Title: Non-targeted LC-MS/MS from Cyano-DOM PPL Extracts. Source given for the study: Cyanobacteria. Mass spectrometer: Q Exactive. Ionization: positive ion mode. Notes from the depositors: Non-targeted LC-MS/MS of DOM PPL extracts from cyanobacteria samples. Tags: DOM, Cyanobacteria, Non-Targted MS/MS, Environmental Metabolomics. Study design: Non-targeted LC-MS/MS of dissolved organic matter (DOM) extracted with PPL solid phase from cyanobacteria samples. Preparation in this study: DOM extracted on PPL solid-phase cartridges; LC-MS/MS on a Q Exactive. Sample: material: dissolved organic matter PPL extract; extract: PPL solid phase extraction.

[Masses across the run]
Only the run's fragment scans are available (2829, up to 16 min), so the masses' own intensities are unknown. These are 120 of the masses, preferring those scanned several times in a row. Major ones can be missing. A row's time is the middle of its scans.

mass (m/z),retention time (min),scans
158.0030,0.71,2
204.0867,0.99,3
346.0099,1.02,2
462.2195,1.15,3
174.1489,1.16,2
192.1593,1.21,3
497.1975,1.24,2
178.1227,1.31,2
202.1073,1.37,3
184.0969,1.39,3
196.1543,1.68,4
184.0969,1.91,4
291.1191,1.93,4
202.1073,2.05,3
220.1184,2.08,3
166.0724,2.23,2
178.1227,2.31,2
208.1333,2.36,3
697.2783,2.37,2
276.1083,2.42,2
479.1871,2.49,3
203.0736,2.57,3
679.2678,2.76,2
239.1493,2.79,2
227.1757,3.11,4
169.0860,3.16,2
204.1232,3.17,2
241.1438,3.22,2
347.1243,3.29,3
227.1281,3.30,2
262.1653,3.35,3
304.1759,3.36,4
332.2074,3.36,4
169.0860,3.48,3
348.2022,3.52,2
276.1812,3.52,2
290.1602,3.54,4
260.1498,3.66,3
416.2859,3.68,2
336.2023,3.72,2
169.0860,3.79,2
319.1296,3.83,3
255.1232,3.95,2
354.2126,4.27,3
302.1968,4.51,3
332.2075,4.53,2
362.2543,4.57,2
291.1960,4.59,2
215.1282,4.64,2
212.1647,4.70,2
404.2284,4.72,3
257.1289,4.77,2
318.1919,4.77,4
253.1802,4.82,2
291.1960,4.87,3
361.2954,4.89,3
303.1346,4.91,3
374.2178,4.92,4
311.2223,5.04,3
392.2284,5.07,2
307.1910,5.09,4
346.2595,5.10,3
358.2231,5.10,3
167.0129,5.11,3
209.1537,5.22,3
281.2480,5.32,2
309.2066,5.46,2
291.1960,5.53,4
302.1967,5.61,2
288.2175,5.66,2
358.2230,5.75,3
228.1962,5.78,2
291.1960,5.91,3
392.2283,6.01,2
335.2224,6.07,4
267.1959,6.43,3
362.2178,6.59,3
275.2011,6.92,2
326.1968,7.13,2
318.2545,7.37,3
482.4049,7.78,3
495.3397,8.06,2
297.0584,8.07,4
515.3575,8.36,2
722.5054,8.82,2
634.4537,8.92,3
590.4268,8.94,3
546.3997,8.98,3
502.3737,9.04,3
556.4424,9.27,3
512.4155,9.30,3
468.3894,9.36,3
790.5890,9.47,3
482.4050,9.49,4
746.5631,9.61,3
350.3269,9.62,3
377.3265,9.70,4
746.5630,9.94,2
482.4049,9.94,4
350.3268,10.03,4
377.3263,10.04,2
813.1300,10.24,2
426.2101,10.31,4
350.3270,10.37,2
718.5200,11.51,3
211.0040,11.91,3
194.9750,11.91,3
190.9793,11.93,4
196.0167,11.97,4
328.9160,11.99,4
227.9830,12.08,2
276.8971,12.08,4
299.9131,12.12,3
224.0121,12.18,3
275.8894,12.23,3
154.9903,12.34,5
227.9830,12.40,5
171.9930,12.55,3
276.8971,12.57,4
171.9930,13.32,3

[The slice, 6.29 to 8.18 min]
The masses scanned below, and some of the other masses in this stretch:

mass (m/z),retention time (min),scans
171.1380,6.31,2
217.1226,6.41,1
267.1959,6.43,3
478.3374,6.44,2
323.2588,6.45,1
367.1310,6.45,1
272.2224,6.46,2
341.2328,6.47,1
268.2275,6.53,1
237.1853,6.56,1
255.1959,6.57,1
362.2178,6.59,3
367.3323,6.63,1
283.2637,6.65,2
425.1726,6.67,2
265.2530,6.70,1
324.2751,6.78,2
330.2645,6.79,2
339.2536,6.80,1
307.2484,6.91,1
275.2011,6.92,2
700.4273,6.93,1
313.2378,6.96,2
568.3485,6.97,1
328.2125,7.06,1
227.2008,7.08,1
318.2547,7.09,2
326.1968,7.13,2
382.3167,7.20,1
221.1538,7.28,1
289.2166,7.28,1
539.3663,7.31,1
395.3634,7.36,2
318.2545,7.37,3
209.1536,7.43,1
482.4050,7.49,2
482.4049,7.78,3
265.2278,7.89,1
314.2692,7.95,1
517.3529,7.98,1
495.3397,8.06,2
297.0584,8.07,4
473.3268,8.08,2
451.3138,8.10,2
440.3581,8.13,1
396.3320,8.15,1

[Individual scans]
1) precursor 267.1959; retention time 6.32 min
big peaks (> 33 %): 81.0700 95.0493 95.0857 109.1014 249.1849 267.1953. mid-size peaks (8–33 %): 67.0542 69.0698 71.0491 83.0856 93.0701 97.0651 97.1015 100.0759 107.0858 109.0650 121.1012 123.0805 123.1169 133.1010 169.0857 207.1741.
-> Ion formula C16H27O3+; adduct and structure open. Confidence 1.00.
Annotated peaks:
67.0542 C5H7+
69.0698 C5H9+
71.0491 C4H7O+
81.0700 C6H9+
83.0856 C6H11+
93.0701 C7H9+
95.0493 C6H7O+
95.0857 C7H11+
97.0651 C6H9O+
97.1015 C7H13+
107.0858 C8H11+
109.0650 C7H9O+
109.1014 C8H13+
121.1012 C9H13+
123.0805 C8H11O+
123.1169 C9H15+
133.1010 C10H13+
169.0857 C9H13O3+ (loss of C7H14)
207.1741 C14H23O+ (loss of C2H4O2)
249.1849 C16H25O2+ (loss of H2O)
267.1953 precursor

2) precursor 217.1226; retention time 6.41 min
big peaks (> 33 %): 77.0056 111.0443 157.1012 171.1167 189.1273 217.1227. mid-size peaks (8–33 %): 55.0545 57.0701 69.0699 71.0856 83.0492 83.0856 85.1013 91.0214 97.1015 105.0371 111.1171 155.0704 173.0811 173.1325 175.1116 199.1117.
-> Ion formula C14H17O2+; adduct and structure open. Confidence 0.99.
Annotated peaks:
55.0545 C4H7+
57.0701 C4H9+
69.0699 C5H9+
71.0856 C5H11+
83.0492 C5H7O+
83.0856 C6H11+
85.1013 C6H13+
97.1015 C7H13+
111.0443 C6H7O2+
157.1012 C12H13+ (loss of C2H4O2)
171.1167 C13H15+ (loss of CH2O2)
173.1325 C13H17+ (loss of CO2)
175.1116 C12H15O+ (loss of C2H2O)
189.1273 C13H17O+ (loss of CO)
199.1117 C14H15O+ (loss of H2O)
217.1227 precursor

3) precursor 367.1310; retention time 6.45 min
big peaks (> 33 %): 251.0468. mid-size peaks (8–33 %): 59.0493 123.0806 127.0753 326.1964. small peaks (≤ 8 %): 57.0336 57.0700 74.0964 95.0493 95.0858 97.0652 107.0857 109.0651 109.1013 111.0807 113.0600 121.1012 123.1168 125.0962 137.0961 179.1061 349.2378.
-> Ion C18H24O6P+, likely [M+H]+ of C18H23O6P; structure open. Confidence 0.90. Class: Organic phosphoric acids and derivatives.
Annotated peaks:
57.0700 C4H9+
59.0493 C3H7O+
95.0858 C7H11+
97.0652 C6H9O+
107.0857 C8H11+
109.1013 C8H13+
111.0807 C7H11O+
113.0600 C6H9O2+
121.1012 C9H13+
123.0806 C8H11O+
127.0753 C7H11O2+
137.0961 C9H13O+
251.0468 C12H12O4P+

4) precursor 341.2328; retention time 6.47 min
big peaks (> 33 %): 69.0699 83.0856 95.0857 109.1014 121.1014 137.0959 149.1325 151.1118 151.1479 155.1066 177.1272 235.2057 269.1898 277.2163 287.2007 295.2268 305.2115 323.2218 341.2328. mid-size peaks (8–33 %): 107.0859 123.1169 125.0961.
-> Ion formula C19H33O5+; adduct and structure open. Confidence 0.92.
Annotated peaks:
69.0699 C5H9+
83.0856 C6H11+
95.0857 C7H11+
107.0859 C8H11+
109.1014 C8H13+
121.1014 C9H13+
123.1169 C9H15+
125.0961 C8H13O+
137.0959 C9H13O+
149.1325 C11H17+
151.1118 C10H15O+
151.1479 C11H19+
155.1066 C9H15O2+
177.1272 C12H17O+
235.2057 C16H27O+
269.1898 C19H25O+
277.2163 C18H29O2+ (loss of CH2O2 + H2O)
287.2007 C19H27O2+ (loss of 3 H2O)
295.2268 C18H31O3+ (loss of CH2O2)
305.2115 C19H29O3+ (loss of 2 H2O)
323.2218 C19H31O4+ (loss of H2O)
341.2328 precursor

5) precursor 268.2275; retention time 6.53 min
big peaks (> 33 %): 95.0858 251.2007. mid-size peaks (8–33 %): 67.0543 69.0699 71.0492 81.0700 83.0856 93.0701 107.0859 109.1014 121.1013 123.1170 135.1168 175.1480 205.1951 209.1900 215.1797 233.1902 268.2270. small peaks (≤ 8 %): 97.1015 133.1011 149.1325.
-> Ion formula C16H30NO2+; adduct and structure open. Confidence 0.98.
Annotated peaks:
67.0543 C5H7+
69.0699 C5H9+
71.0492 C4H7O+
81.0700 C6H9+
83.0856 C6H11+
93.0701 C7H9+
95.0858 C7H11+
97.1015 C7H13+
107.0859 C8H11+
109.1014 C8H13+
121.1013 C9H13+
123.1170 C9H15+
133.1011 C10H13+
135.1168 C10H15+
149.1325 C11H17+
175.1480 C13H19+
205.1951 C15H25+ (loss of CH5NO2)
209.1900 C14H25O+ (loss of C2H5NO)
215.1797 C16H23+ (loss of 2 H2O + NH3)
233.1902 C16H25O+ (loss of H2O + NH3)
251.2007 C16H27O2+ (loss of NH3)
268.2270 precursor

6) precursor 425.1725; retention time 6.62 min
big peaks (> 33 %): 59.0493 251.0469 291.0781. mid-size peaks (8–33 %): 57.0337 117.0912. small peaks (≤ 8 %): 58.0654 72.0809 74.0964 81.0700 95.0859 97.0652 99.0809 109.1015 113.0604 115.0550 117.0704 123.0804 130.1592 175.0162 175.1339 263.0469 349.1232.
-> Ion C21H30O7P+, likely [M+H]+ of C21H29O7P; structure open. Confidence 0.76.
Possible structures for C21H29O7P [M+H]+ (probability):
0.08 CC(O)COC(C)COC(C)COP(=O)(Oc1ccccc1)Oc1ccccc1 (in silico)
0.04 O=P(OCCCOCCCOCCCO)(Oc1ccccc1)Oc1ccccc1 (in silico)
0.88 other
Annotated peaks:
57.0337 C3H5O+
59.0493 C3H7O+
117.0912 C6H13O2+
123.0804 C8H11O+
251.0469 C12H12O4P+
263.0469 C13H12O4P+
291.0781 C15H16O4P+

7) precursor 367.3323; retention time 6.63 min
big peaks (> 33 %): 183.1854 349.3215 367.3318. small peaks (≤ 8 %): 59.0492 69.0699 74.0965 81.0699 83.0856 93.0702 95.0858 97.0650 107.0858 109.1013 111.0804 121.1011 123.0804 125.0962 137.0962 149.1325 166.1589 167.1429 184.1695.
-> Ion formula C22H43N2O2+; adduct and structure open. Confidence 0.98. Class: Lactams.
Annotated peaks:
123.0804 C8H11O+
149.1325 C11H17+
166.1589 C11H20N+
183.1854 C11H23N2+
184.1695 C11H22NO+
349.3215 C22H41N2O+ (loss of H2O)
367.3318 precursor

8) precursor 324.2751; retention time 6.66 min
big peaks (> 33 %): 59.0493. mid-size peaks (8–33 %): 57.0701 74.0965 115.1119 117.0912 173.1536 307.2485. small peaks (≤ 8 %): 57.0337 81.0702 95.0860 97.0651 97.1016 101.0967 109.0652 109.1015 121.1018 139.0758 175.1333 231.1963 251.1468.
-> Ion C16H38NO5+, likely [M+NH4]+ of C16H34O5; structure open. Confidence 0.97. Class: Organooxygen compounds.
Possible structures for C16H34O5 [M+NH4]+ (probability):
0.34 3-[3-[3-(3-butoxypropoxy)propoxy]propoxy]propan-1-ol, CCCCOCCCOCCCOCCCOCCCO
0.20 CCCCOCC(C)OCC(C)OCC(C)OCC(C)O
0.46 other
Annotated peaks:
57.0701 C4H9+
59.0493 C3H7O+
115.1119 C7H15O+
117.0912 C6H13O2+
173.1536 C10H21O2+
307.2485 C16H35O5+ (loss of NH3)

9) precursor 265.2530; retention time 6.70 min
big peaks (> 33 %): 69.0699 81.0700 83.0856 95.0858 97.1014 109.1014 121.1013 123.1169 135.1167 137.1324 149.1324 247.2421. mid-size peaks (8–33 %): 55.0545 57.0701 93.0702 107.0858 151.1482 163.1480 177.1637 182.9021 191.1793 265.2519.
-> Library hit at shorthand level: FA 18:1 | C18H34O2 | [M+H-H2O]+. Compound class: fatty acid.
Annotated peaks:
55.0545 C4H7+
57.0701 C4H9+
69.0699 C5H9+
81.0700 C6H9+
83.0856 C6H11+
93.0702 C7H9+
95.0858 C7H11+
97.1014 C7H13+
107.0858 C8H11+
109.1014 C8H13+
121.1013 C9H13+
123.1169 C9H15+
135.1167 C10H15+
137.1324 C10H17+
149.1324 C11H17+
151.1482 C11H19+
163.1480 C12H19+
177.1637 C13H21+ (loss of C5H12O)
191.1793 C14H23+ (loss of C4H10O)
247.2421 C18H31+ (loss of H2O)
265.2519 precursor

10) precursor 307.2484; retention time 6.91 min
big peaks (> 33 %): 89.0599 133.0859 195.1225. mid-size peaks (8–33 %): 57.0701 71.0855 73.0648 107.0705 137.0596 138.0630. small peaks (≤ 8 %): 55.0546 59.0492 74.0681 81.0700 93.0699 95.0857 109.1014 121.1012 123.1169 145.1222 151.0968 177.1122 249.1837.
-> Ion C16H35O5+, likely [M+H]+ of C16H34O5; structure open. Confidence 0.99. Class: Organooxygen compounds.
Possible structures for C16H34O5 [M+H]+ (probability):
0.42 CCCCCCCCOCCOCCOCCOCCO
0.58 other
Annotated peaks:
57.0701 C4H9+
71.0855 C5H11+
73.0648 C4H9O+
81.0700 C6H9+
89.0599 C4H9O2+
95.0857 C7H11+
107.0705 C4H11O3+
109.1014 C8H13+
121.1012 C9H13+
123.1169 C9H15+
133.0859 C6H13O3+
151.0968 C6H15O4+
177.1122 C8H17O4+
195.1225 C8H19O5+

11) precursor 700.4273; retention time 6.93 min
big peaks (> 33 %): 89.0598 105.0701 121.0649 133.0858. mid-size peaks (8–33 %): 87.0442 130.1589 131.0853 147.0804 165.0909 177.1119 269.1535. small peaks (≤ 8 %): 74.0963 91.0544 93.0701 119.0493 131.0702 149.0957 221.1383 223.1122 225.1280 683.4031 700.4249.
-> Ion C36H62NO12+, likely [M+NH4]+ of C36H58O12; structure open. Confidence 0.96.
Annotated peaks:
87.0442 C4H7O2+
89.0598 C4H9O2+
91.0544 C7H7+
105.0701 C8H9+
119.0493 C8H7O+
121.0649 C8H9O+
131.0702 C6H11O3+
131.0853 C10H11+
133.0858 C6H13O3+
147.0804 C10H11O+
149.0957 C10H13O+
165.0909 C10H13O2+
177.1119 C8H17O4+
223.1122 C16H15O+
225.1280 C16H17O+
269.1535 C18H21O2+
683.4031 C36H59O12+ (loss of NH3)
700.4249 precursor

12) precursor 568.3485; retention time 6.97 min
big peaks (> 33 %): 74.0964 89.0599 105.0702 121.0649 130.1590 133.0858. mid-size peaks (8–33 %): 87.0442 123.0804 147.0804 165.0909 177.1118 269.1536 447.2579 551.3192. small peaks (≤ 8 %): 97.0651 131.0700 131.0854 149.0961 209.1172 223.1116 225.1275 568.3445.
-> Ion formula probably C30H50NO9+. Confidence 0.79.
Annotated peaks:
87.0442 C4H7O2+
89.0599 C4H9O2+
97.0651 C6H9O+
105.0702 C8H9+
121.0649 C8H9O+
123.0804 C8H11O+
131.0700 C6H11O3+
131.0854 C10H11+
133.0858 C6H13O3+
147.0804 C10H11O+
149.0961 C10H13O+
165.0909 C10H13O2+
177.1118 C8H17O4+
209.1172 C12H17O3+
223.1116 C16H15O+
225.1275 C16H17O+
269.1536 C18H21O2+
447.2579 C22H39O9+
551.3192 C30H47O9+ (loss of NH3)
568.3445 precursor

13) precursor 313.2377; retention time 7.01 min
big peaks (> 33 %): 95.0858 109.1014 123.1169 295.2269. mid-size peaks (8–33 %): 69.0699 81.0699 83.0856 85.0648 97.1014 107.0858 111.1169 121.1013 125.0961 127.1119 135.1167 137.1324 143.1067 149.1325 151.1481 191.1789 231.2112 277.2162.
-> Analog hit: FA 18:2;O3 | [M+H-H2O]+ | delta +2.0157 | +H2. (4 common, 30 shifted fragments) Ion formula C18H33O4+. The formula is firmer than the structure.
Annotated peaks:
69.0699 C5H9+
81.0699 C6H9+
83.0856 C6H11+
85.0648 C5H9O+
95.0858 C7H11+
97.1014 C7H13+
107.0858 C8H11+
109.1014 C8H13+
111.1169 C8H15+
121.1013 C9H13+
123.1169 C9H15+
125.0961 C8H13O+
127.1119 C8H15O+
135.1167 C10H15+
137.1324 C10H17+
149.1325 C11H17+
151.1481 C11H19+
231.2112 C17H27+
277.2162 C18H29O2+ (loss of 2 H2O)
295.2269 C18H31O3+ (loss of H2O)

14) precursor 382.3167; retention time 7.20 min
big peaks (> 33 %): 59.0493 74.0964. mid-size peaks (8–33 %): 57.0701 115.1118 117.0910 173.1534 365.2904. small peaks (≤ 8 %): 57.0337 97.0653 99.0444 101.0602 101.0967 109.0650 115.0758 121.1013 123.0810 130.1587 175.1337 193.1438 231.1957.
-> Ion formula C19H44NO6+; adduct and structure open. Confidence 0.99. Class: Organooxygen compounds.
Annotated peaks:
57.0701 C4H9+
59.0493 C3H7O+
115.1118 C7H15O+
117.0910 C6H13O2+
173.1534 C10H21O2+
365.2904 C19H41O6+ (loss of NH3)

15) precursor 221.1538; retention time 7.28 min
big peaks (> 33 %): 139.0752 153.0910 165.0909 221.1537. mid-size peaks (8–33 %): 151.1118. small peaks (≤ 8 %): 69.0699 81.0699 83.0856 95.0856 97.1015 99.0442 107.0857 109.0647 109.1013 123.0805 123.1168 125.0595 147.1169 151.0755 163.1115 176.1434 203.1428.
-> Ion formula C14H21O2+; adduct and structure open. Confidence 1.00.
Annotated peaks:
69.0699 C5H9+
81.0699 C6H9+
83.0856 C6H11+
95.0856 C7H11+
97.1015 C7H13+
99.0442 C5H7O2+
107.0857 C8H11+
109.0647 C7H9O+
109.1013 C8H13+
123.0805 C8H11O+ (loss of C6H10O)
123.1168 C9H15+ (loss of C5H6O2)
125.0595 C7H9O2+ (loss of C7H12)
139.0752 C8H11O2+ (loss of C6H10)
147.1169 C11H15+ (loss of C3H6O2)
151.0755 C9H11O2+ (loss of C5H10)
151.1118 C10H15O+ (loss of C4H6O)
153.0910 C9H13O2+ (loss of C5H8)
163.1115 C11H15O+ (loss of C3H6O)
165.0909 C10H13O2+ (loss of C4H8)
203.1428 C14H19O+ (loss of H2O)
221.1537 precursor

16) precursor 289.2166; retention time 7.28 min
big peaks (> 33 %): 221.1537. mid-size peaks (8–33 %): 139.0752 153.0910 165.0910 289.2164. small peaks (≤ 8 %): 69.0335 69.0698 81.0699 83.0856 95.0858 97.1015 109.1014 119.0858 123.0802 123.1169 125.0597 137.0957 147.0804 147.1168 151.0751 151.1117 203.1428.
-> Ion formula C19H29O2+; adduct and structure open. Confidence 0.99.
Annotated peaks:
109.1014 C8H13+
139.0752 C8H11O2+
151.1117 C10H15O+
153.0910 C9H13O2+
165.0910 C10H13O2+
221.1537 C14H21O2+ (loss of C5H8)
289.2164 precursor

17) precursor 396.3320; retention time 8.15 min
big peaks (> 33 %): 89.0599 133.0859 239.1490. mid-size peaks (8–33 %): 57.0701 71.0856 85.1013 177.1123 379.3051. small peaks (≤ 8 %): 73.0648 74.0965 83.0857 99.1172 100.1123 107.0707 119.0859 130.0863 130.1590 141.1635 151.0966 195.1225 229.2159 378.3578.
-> Tentatively 2-[2-[2-[2-(2-decoxyethoxy)ethoxy]ethoxy]ethoxy]ethanol, CCCCCCCCCCOCCOCCOCCOCCOCCO or a related isomer (C20H42O6, [M+NH4]+). Confidence 0.52.
Annotated peaks:
57.0701 C4H9+
71.0856 C5H11+
85.1013 C6H13+
89.0599 C4H9O2+
133.0859 C6H13O3+
151.0966 C6H15O4+
177.1123 C8H17O4+
195.1225 C8H19O5+
239.1490 C10H23O6+
379.3051 C20H43O6+ (loss of NH3)

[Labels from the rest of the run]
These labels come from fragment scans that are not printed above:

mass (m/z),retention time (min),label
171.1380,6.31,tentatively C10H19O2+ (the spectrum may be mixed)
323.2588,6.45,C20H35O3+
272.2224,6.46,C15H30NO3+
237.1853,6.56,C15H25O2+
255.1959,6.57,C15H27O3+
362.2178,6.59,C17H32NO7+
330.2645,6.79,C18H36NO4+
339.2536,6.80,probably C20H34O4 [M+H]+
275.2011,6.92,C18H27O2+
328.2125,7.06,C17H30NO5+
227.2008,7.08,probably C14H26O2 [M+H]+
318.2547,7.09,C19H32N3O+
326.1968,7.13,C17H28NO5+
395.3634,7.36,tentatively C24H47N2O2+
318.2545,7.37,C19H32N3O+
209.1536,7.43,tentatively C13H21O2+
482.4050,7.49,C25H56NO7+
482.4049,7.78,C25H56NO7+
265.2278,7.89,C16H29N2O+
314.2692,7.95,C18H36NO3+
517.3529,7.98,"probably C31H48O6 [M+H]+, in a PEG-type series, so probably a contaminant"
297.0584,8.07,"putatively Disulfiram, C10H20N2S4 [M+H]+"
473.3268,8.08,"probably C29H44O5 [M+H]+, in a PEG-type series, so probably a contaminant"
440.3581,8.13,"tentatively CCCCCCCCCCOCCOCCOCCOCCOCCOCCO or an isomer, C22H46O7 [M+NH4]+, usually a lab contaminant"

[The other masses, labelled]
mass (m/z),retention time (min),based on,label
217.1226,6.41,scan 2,C14H17O2+
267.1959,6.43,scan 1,C16H27O3+
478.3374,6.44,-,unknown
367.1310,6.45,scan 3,probably C18H23O6P [M+H]+
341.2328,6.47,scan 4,C19H33O5+
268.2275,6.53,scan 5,C16H30NO2+
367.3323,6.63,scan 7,C22H43N2O2+
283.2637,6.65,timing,probably [M+H]+ of the molecule that gives 265.2530 (putatively FA 18:1)
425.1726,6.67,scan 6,probably C21H29O7P [M+H]+
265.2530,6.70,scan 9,"putatively FA 18:1, C18H34O2 [M+H-H2O]+"
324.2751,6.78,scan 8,probably C16H34O5 [M+NH4]+
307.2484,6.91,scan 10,probably C16H34O5 [M+H]+
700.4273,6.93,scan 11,"probably C36H58O12 [M+NH4]+, in a PEG-type series, so probably a contaminant"
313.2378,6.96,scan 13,C18H33O4+
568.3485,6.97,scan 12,"tentatively C30H50NO9+, in a PEG-type series, so probably a contaminant"
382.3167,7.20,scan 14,C19H44NO6+
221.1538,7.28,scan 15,C14H21O2+
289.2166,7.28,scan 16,C19H29O2+
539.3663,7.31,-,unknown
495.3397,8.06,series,"likely an ethoxylated polymer, one of a series 44.026 Da apart in neutral mass"
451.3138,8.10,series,"likely an ethoxylated polymer, one of a series 44.026 Da apart in neutral mass"
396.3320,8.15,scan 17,"tentatively 2-[2-[2-[2-(2-decoxyethoxy)ethoxy]ethoxy]ethoxy]ethanol or an isomer, C20H42O6 [M+NH4]+, usually a lab contaminant"

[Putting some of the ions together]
- At 6.70 min, 2 masses probably come from one molecule, putatively FA 18:1 (C18H34O2): 265.2530 [M+H-H2O]+ and 283.2637 [M+H]+.